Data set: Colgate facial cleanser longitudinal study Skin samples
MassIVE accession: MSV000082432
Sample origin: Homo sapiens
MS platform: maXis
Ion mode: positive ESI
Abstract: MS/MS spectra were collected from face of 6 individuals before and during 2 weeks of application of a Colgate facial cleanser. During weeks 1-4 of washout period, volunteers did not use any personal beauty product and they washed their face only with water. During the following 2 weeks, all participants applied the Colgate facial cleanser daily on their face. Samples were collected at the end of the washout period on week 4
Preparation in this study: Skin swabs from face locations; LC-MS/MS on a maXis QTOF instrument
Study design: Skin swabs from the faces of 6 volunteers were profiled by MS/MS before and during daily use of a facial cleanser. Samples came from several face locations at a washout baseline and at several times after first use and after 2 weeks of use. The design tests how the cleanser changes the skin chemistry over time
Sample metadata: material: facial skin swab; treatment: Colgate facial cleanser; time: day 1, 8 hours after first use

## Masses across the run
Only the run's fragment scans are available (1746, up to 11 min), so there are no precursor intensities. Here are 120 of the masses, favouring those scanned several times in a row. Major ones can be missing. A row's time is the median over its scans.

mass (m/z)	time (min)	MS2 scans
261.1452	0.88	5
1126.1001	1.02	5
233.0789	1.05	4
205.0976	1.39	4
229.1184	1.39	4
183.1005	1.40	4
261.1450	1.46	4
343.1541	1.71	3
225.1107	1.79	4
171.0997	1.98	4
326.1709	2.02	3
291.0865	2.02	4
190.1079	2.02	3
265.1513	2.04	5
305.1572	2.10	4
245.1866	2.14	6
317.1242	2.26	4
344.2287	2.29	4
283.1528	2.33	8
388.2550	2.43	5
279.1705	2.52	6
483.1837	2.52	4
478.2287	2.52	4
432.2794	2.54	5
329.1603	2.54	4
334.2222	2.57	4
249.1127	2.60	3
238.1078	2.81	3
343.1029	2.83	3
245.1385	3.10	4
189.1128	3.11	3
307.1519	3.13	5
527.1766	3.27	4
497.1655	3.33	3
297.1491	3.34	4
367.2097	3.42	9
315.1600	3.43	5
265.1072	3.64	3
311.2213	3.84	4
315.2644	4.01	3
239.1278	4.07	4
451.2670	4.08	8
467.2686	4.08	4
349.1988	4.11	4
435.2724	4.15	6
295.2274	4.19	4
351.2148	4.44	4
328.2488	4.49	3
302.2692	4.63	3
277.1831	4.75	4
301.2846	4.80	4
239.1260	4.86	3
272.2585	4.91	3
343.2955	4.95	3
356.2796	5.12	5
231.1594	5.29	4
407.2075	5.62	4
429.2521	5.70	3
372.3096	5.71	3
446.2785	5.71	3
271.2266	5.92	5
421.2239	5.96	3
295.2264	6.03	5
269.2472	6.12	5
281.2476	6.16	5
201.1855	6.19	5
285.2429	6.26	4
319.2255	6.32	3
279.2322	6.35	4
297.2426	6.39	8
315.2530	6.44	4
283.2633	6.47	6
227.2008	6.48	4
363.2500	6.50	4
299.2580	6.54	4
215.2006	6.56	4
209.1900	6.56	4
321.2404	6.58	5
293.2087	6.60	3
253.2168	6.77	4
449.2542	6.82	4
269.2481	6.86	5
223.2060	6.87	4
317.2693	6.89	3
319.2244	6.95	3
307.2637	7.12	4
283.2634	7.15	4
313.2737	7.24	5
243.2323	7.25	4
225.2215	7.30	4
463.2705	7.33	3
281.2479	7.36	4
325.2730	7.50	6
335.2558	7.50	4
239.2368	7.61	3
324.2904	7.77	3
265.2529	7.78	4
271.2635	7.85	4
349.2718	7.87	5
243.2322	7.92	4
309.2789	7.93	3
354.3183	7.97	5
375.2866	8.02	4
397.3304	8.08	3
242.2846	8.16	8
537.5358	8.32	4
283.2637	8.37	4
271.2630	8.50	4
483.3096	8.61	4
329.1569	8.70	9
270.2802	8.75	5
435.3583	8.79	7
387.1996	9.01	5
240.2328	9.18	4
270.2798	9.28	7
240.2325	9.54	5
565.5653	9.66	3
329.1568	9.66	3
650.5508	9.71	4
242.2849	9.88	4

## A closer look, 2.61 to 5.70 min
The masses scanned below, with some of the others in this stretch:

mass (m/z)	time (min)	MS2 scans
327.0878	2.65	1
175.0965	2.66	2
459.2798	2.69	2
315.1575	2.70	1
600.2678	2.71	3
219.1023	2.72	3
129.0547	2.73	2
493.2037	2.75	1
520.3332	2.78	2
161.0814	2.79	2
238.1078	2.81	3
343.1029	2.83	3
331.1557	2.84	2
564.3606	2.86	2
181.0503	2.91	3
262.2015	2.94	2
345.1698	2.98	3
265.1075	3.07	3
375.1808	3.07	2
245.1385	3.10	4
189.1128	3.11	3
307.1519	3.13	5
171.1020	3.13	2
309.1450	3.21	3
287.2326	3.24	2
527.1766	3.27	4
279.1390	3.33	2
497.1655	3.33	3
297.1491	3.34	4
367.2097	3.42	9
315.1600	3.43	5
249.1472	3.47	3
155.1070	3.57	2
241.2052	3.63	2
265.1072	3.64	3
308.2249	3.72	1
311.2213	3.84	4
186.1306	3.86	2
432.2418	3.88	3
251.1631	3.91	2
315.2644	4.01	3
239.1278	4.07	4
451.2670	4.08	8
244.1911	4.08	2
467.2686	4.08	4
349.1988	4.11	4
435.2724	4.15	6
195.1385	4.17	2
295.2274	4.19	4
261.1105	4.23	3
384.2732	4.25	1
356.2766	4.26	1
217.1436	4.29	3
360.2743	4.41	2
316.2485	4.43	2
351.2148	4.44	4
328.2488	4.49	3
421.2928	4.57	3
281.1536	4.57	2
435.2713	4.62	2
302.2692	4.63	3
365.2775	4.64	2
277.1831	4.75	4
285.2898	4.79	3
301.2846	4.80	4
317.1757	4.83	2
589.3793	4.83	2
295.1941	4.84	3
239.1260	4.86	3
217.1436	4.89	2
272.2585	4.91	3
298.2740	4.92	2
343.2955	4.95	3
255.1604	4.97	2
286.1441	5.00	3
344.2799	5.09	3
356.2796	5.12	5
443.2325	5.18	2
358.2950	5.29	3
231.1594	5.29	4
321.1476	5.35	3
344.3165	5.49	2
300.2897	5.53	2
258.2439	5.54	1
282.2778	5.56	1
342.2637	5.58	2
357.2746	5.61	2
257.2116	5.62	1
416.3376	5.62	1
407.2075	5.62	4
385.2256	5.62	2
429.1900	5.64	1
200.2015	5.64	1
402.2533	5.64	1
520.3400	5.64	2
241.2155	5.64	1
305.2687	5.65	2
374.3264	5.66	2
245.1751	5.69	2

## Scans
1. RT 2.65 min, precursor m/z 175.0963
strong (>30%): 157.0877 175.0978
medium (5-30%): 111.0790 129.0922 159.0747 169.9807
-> The ion is C8H15O4+. A better scan would help confirm this.

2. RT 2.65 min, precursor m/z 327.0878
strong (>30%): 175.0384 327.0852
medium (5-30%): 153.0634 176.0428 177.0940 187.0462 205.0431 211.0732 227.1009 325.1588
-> Tentative composition C18H15O6+. A better scan would help confirm this. Estimated probability 0.83.
Peak formulas, by exact mass: 175.0384: C10H7O3+; 327.0852: C18H15O6+ precursor

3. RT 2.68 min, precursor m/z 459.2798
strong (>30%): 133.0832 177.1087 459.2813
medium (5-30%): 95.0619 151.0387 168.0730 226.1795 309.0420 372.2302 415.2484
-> The ion is C20H43O11+. Some main peaks are unassigned, so the spectrum may be mixed.

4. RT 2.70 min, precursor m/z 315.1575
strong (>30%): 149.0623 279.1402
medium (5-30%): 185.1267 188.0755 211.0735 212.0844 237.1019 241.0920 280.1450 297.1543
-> Tentative composition C19H23O4+.

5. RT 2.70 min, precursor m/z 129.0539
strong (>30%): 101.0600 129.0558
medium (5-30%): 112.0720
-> C6H9O3+; most likely C6H8O3 as [M+H]+. No structure assigned. Estimated probability 0.77.
Peak formulas, by exact mass: 101.0600: C5H9O2+; 129.0558: C6H9O3+ precursor
Possible structures for C6H8O3 [M+H]+ (probability): Furaneol, CC1=C(O)C(=O)C(C)O1 (0.14); 5-hydroxy-3,4-dimethyl-3H-furan-2-one, CC1=C(O)OC(=O)C1C (0.03); 3-ethenyl-1,4-dioxan-2-one, C=CC1OCCOC1=O (0.03); other (0.80)

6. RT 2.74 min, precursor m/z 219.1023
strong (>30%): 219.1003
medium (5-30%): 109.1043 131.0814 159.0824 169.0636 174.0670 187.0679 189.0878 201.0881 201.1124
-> The ion is C13H15O3+. A better scan would help confirm this.

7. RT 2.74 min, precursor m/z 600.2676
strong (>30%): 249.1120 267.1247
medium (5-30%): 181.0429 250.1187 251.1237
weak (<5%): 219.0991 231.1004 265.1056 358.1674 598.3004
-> Tentatively Lyoniresinol 9'-glucoside, COc1cc(C2c3c(cc(OC)c(O)c3OC)CC(CO)C2COC2OC(CO)C(O)C(O)C2O)cc(OC)c1O or a related isomer (C28H38O13, [M+NH4]+). Estimated probability 0.54.
Peak formulas, by exact mass: 231.1004: C14H15O3+; 249.1120: C14H17O4+; 265.1056: C14H17O5+; 267.1247: C14H19O5+; 358.1674: C20H24NO5+

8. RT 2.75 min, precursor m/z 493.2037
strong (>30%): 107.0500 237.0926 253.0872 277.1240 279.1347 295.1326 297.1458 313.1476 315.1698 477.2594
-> Tentative composition C25H33O10+. A better scan would help confirm this. Some main peaks are unassigned, so the spectrum may be mixed.

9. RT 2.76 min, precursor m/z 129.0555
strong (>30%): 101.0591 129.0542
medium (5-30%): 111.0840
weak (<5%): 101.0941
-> Tentative composition C6H9O3+. A better scan would help confirm this. Estimated probability 0.81.
Peak formulas, by exact mass: 101.0591: C5H9O2+; 129.0542: C6H9O3+ precursor
Possible structures for C6H8O3 [M+H]+ (probability): Furaneol, CC1=C(O)C(=O)C(C)O1 (0.27); 5-hydroxy-3,4-dimethyl-3H-furan-2-one, CC1=C(O)OC(=O)C1C (0.03); other (0.70)

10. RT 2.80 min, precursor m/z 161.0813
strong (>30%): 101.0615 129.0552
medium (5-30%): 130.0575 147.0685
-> C7H13O4+; most likely C7H12O4 as [M+H]+. No structure assigned. A better scan would help confirm this. Estimated probability 0.89.
Peak formulas, by exact mass: 129.0552: C6H9O3+
Possible structures for C7H12O4 [M+H]+ (probability): Dimethyl glutarate, COC(=O)CCCC(=O)OC (0.10); dimethyl 2-methylbutanedioate, COC(=O)CC(C)C(=O)OC (0.04); other (0.86)

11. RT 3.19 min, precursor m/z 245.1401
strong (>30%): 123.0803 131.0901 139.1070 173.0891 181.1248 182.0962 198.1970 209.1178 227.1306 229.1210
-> Losses from the precursor: H2O to 227.1306, CH2O2 + H2O to 181.1248. No confident formula. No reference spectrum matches.

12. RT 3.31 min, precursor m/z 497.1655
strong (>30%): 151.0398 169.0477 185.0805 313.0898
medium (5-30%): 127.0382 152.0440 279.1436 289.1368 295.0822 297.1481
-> C23H29O12+; most likely C23H28O12 as [M+H]+. No structure assigned. Estimated probability 0.96.
Peak formulas, by exact mass: 127.0382: C6H7O3+; 151.0398: C8H7O3+; 185.0805: C9H13O4+; 279.1436: C12H23O7+; 295.0822: C14H15O7+; 297.1481: C19H21O3+
Possible structures for C23H28O12 [M+H]+ (probability): COc1cc(C(=O)OCC2OC(Oc3cc(OC)c(OC)c(OC)c3)C(O)C(O)C2O)ccc1O (0.44); other (0.56)

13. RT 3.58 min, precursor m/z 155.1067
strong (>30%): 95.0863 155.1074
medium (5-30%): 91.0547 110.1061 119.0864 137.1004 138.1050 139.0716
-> C9H15O2+; most likely C9H14O2 as [M+H]+. No structure assigned. Estimated probability 0.96.
Peak formulas, by exact mass: 91.0547: C7H7+; 95.0863: C7H11+; 119.0864: C9H11+; 155.1074: C9H15O2+ precursor
Possible structures for C9H14O2 [M+H]+ (probability): Godecke, O=C1CC2(CCCCC2)CO1 (0.37); Octahydrocoumarin, trans-(-)-, O=C1CCC2CCCCC2O1 (0.22); 3-methyloct-7-ene-2,4-dione, C=CCCC(=O)C(C)C(C)=O (0.03); other (0.38)

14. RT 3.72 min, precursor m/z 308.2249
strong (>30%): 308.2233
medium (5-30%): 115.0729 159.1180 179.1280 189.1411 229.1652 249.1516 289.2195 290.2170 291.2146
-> Losses from the precursor: H2O to 290.2170, C3H9N to 249.1516. Fragments with one fitting formula: 159.1180 C12H15+. No confident formula. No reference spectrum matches.

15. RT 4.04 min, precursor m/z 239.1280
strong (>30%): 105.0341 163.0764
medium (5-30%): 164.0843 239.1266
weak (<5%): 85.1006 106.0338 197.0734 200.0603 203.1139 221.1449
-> C13H19O4+; most likely C13H18O4 as [M+H]+. No structure assigned. Estimated probability 0.99.
Peak formulas, by exact mass: 85.1006: C6H13+; 105.0341: C7H5O+; 163.0764: C10H11O2+; 239.1266: C13H19O4+ precursor

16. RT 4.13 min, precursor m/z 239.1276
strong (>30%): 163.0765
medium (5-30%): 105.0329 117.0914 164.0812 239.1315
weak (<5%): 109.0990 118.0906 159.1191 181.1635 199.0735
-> C13H19O4+; most likely C13H18O4 as [M+H]+. No structure assigned. Estimated probability 0.98.
Peak formulas, by exact mass: 105.0329: C7H5O+; 117.0914: C6H13O2+; 163.0765: C10H11O2+

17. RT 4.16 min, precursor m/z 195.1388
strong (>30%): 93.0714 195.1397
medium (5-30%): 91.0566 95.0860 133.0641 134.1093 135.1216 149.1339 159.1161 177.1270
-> The ion is C12H19O2+. Estimated probability 1.00.
Peak formulas, by exact mass: 93.0714: C7H9+; 95.0860: C7H11+; 133.0641: C9H9O+; 149.1339: C11H17+; 159.1161: C12H15+; 177.1270: C12H17O+; 195.1397: C12H19O2+ precursor

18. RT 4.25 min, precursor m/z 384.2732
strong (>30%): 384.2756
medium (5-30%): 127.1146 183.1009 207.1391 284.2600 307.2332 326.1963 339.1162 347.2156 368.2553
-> Tentative composition C21H38NO5+.

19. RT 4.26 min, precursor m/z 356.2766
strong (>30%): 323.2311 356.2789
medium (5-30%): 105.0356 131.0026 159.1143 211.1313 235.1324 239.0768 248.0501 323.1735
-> Tentative composition C20H38NO4+. A better scan would help confirm this. Some main peaks are unassigned, so the spectrum may be mixed.

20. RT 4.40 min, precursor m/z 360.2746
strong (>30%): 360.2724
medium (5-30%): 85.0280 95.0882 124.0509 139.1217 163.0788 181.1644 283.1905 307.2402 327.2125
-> Tentative composition C19H38NO5+.

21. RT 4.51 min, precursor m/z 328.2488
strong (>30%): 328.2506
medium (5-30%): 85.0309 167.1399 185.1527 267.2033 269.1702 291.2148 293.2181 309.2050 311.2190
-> Tentative composition C18H34NO4+. A better scan would help confirm this.

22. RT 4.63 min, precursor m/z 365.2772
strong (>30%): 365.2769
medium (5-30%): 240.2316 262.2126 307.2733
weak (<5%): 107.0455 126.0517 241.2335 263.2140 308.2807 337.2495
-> Lauramidopropyl betaine, CCCCCCCCCCCC(=O)NCCC[N+](C)(C)CC(=O)[O-] or a close isomer (C19H38N2O3, [M+Na]+). Estimated probability 0.95. Class: Carboxylic acids and derivatives.
Peak formulas, by exact mass: 107.0455: C2H7N2O3+; 126.0517: C4H9NNaO2+; 240.2316: C15H30NO+; 262.2126: C15H29NNaO+; 337.2495: C17H34N2NaO3+; 365.2769: C19H38N2NaO3+ precursor

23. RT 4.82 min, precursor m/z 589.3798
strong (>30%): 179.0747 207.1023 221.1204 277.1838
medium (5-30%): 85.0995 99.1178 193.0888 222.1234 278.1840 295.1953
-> The ion is C28H61O8S2+. Estimated probability 0.96.
Peak formulas, by exact mass: 99.1178: C7H15+; 179.0747: C7H15O3S+; 193.0888: C8H17O3S+; 207.1023: C12H15O3+; 221.1204: C10H21O3S+; 277.1838: C14H29O3S+; 295.1953: C14H31O4S+

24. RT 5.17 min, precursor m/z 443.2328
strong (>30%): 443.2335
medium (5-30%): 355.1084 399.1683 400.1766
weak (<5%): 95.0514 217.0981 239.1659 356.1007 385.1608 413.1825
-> The ion is C28H31N2O3+. Estimated probability 1.00.
Peak formulas, by exact mass: 217.0981: C12H13N2O2+; 239.1659: C14H23O3+; 399.1683: C25H23N2O3+; 443.2335: C28H31N2O3+ precursor

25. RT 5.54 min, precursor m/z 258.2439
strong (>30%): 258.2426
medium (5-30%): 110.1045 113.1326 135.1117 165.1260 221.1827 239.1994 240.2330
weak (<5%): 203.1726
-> The ion is C15H32NO2+. A better scan would help confirm this.

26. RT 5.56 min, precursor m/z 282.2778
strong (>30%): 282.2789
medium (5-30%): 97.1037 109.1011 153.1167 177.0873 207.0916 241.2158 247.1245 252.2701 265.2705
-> C18H36NO+; most likely C18H35NO as [M+H]+. No structure assigned.

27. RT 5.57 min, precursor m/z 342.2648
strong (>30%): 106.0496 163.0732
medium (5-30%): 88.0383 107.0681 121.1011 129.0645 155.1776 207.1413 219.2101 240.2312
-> Fragments with one fitting formula: 106.0496 C3H8NO3+, 88.0383 C3H6NO2+. No confident formula. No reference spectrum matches.

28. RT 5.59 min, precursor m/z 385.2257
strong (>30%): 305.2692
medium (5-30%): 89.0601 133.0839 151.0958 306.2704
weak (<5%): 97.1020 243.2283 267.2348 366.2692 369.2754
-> Tentatively 2-[2-(2-undecoxyethoxy)ethoxy]ethyl hydrogen sulfate, CCCCCCCCCCCOCCOCCOCCOS(=O)(=O)O or a related isomer (C17H36O7S, [M+H]+). A better scan would help confirm this. Estimated probability 0.53.
Peak formulas, by exact mass: 89.0601: C4H9O2+; 151.0958: C6H15O4+; 305.2692: C17H37O4+

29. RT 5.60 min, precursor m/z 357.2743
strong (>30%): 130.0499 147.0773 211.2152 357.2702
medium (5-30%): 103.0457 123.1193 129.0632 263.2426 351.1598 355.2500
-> Fragments with one fitting formula: 130.0499 C5H8NO3+. No confident formula. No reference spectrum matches.

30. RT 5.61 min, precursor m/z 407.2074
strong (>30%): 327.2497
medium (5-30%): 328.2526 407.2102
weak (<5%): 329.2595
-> Comes out with scan 28, and the two masses fit one molecule, C17H36O7S, as [M+H]+ there and [M+Na]+ here. That would make the ion C17H36NaO7S+.
Peak formulas, by exact mass: 327.2497: C17H36NaO4+; 407.2102: C17H36NaO7S+ precursor
Possible structures for C17H36O7S [M+Na]+ (probability): 2-[2-(2-undecoxyethoxy)ethoxy]ethyl hydrogen sulfate, CCCCCCCCCCCOCCOCCOCCOS(=O)(=O)O (0.46); other (0.54)

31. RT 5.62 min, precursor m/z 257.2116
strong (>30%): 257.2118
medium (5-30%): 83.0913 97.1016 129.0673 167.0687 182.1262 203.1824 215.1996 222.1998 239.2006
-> Tentative composition C15H29O3+. A better scan would help confirm this.

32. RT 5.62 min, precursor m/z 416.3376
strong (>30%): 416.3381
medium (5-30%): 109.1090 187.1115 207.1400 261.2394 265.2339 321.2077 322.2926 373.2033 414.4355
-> Tentative composition C23H46NO5+. A better scan would help confirm this.

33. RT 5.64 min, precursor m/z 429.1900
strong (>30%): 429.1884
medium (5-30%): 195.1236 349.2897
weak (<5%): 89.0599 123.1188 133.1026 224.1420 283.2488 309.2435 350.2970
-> Comes out with scan 28, and together they fit one molecule, C17H36O7S, as [M+H]+ there and [M+2Na-H]+ here. Without that clue: Tentative composition C22H30NaO7+. A better scan would help confirm this.

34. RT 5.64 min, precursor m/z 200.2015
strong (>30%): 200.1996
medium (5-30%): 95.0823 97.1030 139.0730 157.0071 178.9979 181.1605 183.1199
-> Tentative composition C12H26NO+. A better scan would help confirm this.

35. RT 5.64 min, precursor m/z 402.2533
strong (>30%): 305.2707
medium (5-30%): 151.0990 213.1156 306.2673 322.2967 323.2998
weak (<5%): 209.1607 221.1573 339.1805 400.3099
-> Comes out with scan 28, and the two masses fit one molecule, C17H36O7S, as [M+H]+ there and [M+NH4]+ here. That would make the ion C17H40NO7S+.
Peak formulas, by exact mass: 221.1573: C11H25O2S+; 305.2707: C17H37O4+; 306.2673: C16H36NO4+
Possible structures for C17H36O7S [M+NH4]+ (probability): 2-[2-(2-undecoxyethoxy)ethoxy]ethyl hydrogen sulfate, CCCCCCCCCCCOCCOCCOCCOS(=O)(=O)O (0.47); other (0.53)

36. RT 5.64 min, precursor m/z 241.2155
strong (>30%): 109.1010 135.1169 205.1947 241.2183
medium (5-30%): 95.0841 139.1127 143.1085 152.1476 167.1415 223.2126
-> C15H29O2+; most likely C15H28O2 as [M+H]+. No structure assigned.

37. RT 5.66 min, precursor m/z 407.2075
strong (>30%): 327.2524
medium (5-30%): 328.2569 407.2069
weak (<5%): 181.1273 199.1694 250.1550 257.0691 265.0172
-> Comes out with scan 28, and the two masses fit one molecule, C17H36O7S, as [M+H]+ there and [M+Na]+ here. So this ion is probably C17H36NaO7S+.
Peak formulas, by exact mass: 327.2524: C17H36NaO4+; 407.2069: C17H36NaO7S+ precursor
Possible structures for C17H36O7S [M+Na]+ (probability): 2-[2-(2-undecoxyethoxy)ethoxy]ethyl hydrogen sulfate, CCCCCCCCCCCOCCOCCOCCOS(=O)(=O)O (0.46); other (0.54)

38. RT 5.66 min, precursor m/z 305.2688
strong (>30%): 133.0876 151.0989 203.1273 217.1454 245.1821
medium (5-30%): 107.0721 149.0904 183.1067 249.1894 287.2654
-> Tentative composition C17H37O4+. A better scan would help confirm this. Some main peaks are unassigned, so the spectrum may be mixed.

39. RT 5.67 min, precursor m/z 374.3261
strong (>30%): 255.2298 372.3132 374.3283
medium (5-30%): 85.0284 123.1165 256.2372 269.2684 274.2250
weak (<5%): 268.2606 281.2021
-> Tentative composition C21H44NO4+. A better scan would help confirm this.

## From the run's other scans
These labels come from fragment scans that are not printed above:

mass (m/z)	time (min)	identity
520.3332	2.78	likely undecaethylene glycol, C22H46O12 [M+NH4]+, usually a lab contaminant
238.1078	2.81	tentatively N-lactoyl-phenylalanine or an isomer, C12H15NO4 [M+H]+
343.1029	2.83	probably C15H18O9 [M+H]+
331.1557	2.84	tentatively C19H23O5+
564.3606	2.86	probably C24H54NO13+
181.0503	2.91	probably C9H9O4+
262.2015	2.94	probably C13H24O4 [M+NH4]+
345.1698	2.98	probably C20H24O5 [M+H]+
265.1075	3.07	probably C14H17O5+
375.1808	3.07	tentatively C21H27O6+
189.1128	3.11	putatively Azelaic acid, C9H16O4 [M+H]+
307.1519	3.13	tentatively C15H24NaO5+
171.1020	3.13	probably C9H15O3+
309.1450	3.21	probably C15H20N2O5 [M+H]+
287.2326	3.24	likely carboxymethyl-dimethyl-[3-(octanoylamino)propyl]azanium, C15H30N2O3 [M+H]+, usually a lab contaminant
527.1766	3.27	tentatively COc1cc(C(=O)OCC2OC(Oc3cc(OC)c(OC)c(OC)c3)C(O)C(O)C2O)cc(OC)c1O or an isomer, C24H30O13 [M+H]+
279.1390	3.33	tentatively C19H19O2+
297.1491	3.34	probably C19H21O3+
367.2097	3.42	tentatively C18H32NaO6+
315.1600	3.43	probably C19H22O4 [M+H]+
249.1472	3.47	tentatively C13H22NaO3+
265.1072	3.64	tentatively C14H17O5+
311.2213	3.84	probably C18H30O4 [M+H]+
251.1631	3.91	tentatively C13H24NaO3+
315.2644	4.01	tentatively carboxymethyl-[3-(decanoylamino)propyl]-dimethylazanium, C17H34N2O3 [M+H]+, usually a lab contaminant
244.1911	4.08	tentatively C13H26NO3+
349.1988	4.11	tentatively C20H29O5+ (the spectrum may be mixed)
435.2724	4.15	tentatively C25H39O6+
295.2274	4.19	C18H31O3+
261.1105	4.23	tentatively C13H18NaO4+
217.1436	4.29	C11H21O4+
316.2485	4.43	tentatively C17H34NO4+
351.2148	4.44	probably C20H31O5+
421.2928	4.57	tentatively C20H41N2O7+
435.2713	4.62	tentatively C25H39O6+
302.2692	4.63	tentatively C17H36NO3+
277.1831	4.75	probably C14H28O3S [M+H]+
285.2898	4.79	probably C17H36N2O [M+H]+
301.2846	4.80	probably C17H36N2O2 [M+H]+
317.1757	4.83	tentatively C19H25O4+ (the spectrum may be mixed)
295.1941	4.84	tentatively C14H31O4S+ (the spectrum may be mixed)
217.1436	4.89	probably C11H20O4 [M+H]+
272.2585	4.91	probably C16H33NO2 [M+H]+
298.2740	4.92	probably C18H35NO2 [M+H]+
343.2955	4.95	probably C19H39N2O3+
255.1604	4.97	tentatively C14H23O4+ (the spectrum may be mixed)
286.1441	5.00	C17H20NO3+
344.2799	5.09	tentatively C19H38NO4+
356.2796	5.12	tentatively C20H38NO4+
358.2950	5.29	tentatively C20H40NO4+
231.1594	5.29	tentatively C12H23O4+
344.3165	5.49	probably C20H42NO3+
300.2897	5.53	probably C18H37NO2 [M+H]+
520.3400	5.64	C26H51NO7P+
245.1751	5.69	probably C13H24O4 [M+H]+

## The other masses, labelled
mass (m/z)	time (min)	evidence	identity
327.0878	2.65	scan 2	tentatively C18H15O6+
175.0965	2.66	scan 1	probably C8H15O4+
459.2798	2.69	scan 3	probably C20H43O11+ (the spectrum may be mixed), in a PEG-type series, so probably a contaminant
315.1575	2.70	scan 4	tentatively C19H23O4+
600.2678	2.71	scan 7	tentatively Lyoniresinol 9'-glucoside or an isomer, C28H38O13 [M+NH4]+
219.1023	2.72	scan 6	probably C13H15O3+
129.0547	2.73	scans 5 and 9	probably C6H8O3 [M+H]+
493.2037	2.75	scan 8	tentatively C25H33O10+ (the spectrum may be mixed)
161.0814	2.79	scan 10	probably C7H12O4 [M+H]+
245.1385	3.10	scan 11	no label
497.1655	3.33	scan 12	probably C23H28O12 [M+H]+
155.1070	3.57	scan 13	probably C9H14O2 [M+H]+
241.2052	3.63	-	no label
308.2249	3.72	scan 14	no label
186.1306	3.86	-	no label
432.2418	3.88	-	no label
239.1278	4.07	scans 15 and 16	probably C13H18O4 [M+H]+
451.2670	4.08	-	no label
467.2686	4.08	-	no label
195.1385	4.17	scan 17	C12H19O2+
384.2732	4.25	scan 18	tentatively C21H38NO5+
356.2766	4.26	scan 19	tentatively C20H38NO4+ (the spectrum may be mixed)
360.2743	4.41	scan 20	tentatively C19H38NO5+
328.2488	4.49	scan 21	tentatively C18H34NO4+
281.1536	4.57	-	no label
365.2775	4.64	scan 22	Lauramidopropyl betaine or an isomer, C19H38N2O3 [M+Na]+, usually a lab contaminant
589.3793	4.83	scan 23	C28H61O8S2+
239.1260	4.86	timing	probably [M+Na]+ of the molecule that gives 217.1436 (C11H20O4)
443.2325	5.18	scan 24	C28H31N2O3+
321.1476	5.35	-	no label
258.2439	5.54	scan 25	probably C15H32NO2+
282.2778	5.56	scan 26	probably C18H35NO [M+H]+
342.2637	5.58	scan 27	no label
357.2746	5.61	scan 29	no label
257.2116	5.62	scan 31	tentatively C15H29O3+
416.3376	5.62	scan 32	tentatively C23H46NO5+
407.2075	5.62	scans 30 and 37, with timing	probably [M+Na]+ of the molecule that gives 385.2256 (C17H36O7S), usually a lab contaminant
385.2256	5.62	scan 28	tentatively 2-[2-(2-undecoxyethoxy)ethoxy]ethyl hydrogen sulfate or an isomer, C17H36O7S [M+H]+, usually a lab contaminant
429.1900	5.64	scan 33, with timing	tentatively C22H30NaO7+, though it may just be [M+2Na-H]+ of the molecule that gives 385.2256 (C17H36O7S), usually a lab contaminant
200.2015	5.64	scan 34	tentatively C12H26NO+
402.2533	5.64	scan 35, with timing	probably [M+NH4]+ of the molecule that gives 385.2256 (C17H36O7S), usually a lab contaminant
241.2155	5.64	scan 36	probably C15H28O2 [M+H]+
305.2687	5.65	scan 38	tentatively C17H37O4+ (the spectrum may be mixed)
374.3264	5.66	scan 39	tentatively C21H44NO4+

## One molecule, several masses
- At 4.89 min, 2 masses probably come from one molecule, C11H20O4: 217.1436 [M+H]+ and 239.1260 [M+Na]+.
- At 5.62 min, 3 masses probably come from one molecule, tentatively 2-[2-(2-undecoxyethoxy)ethoxy]ethyl hydrogen sulfate or an isomer (C17H36O7S), usually a lab contaminant: 385.2256 [M+H]+, 407.2075 [M+Na]+ and 402.2533 [M+NH4]+.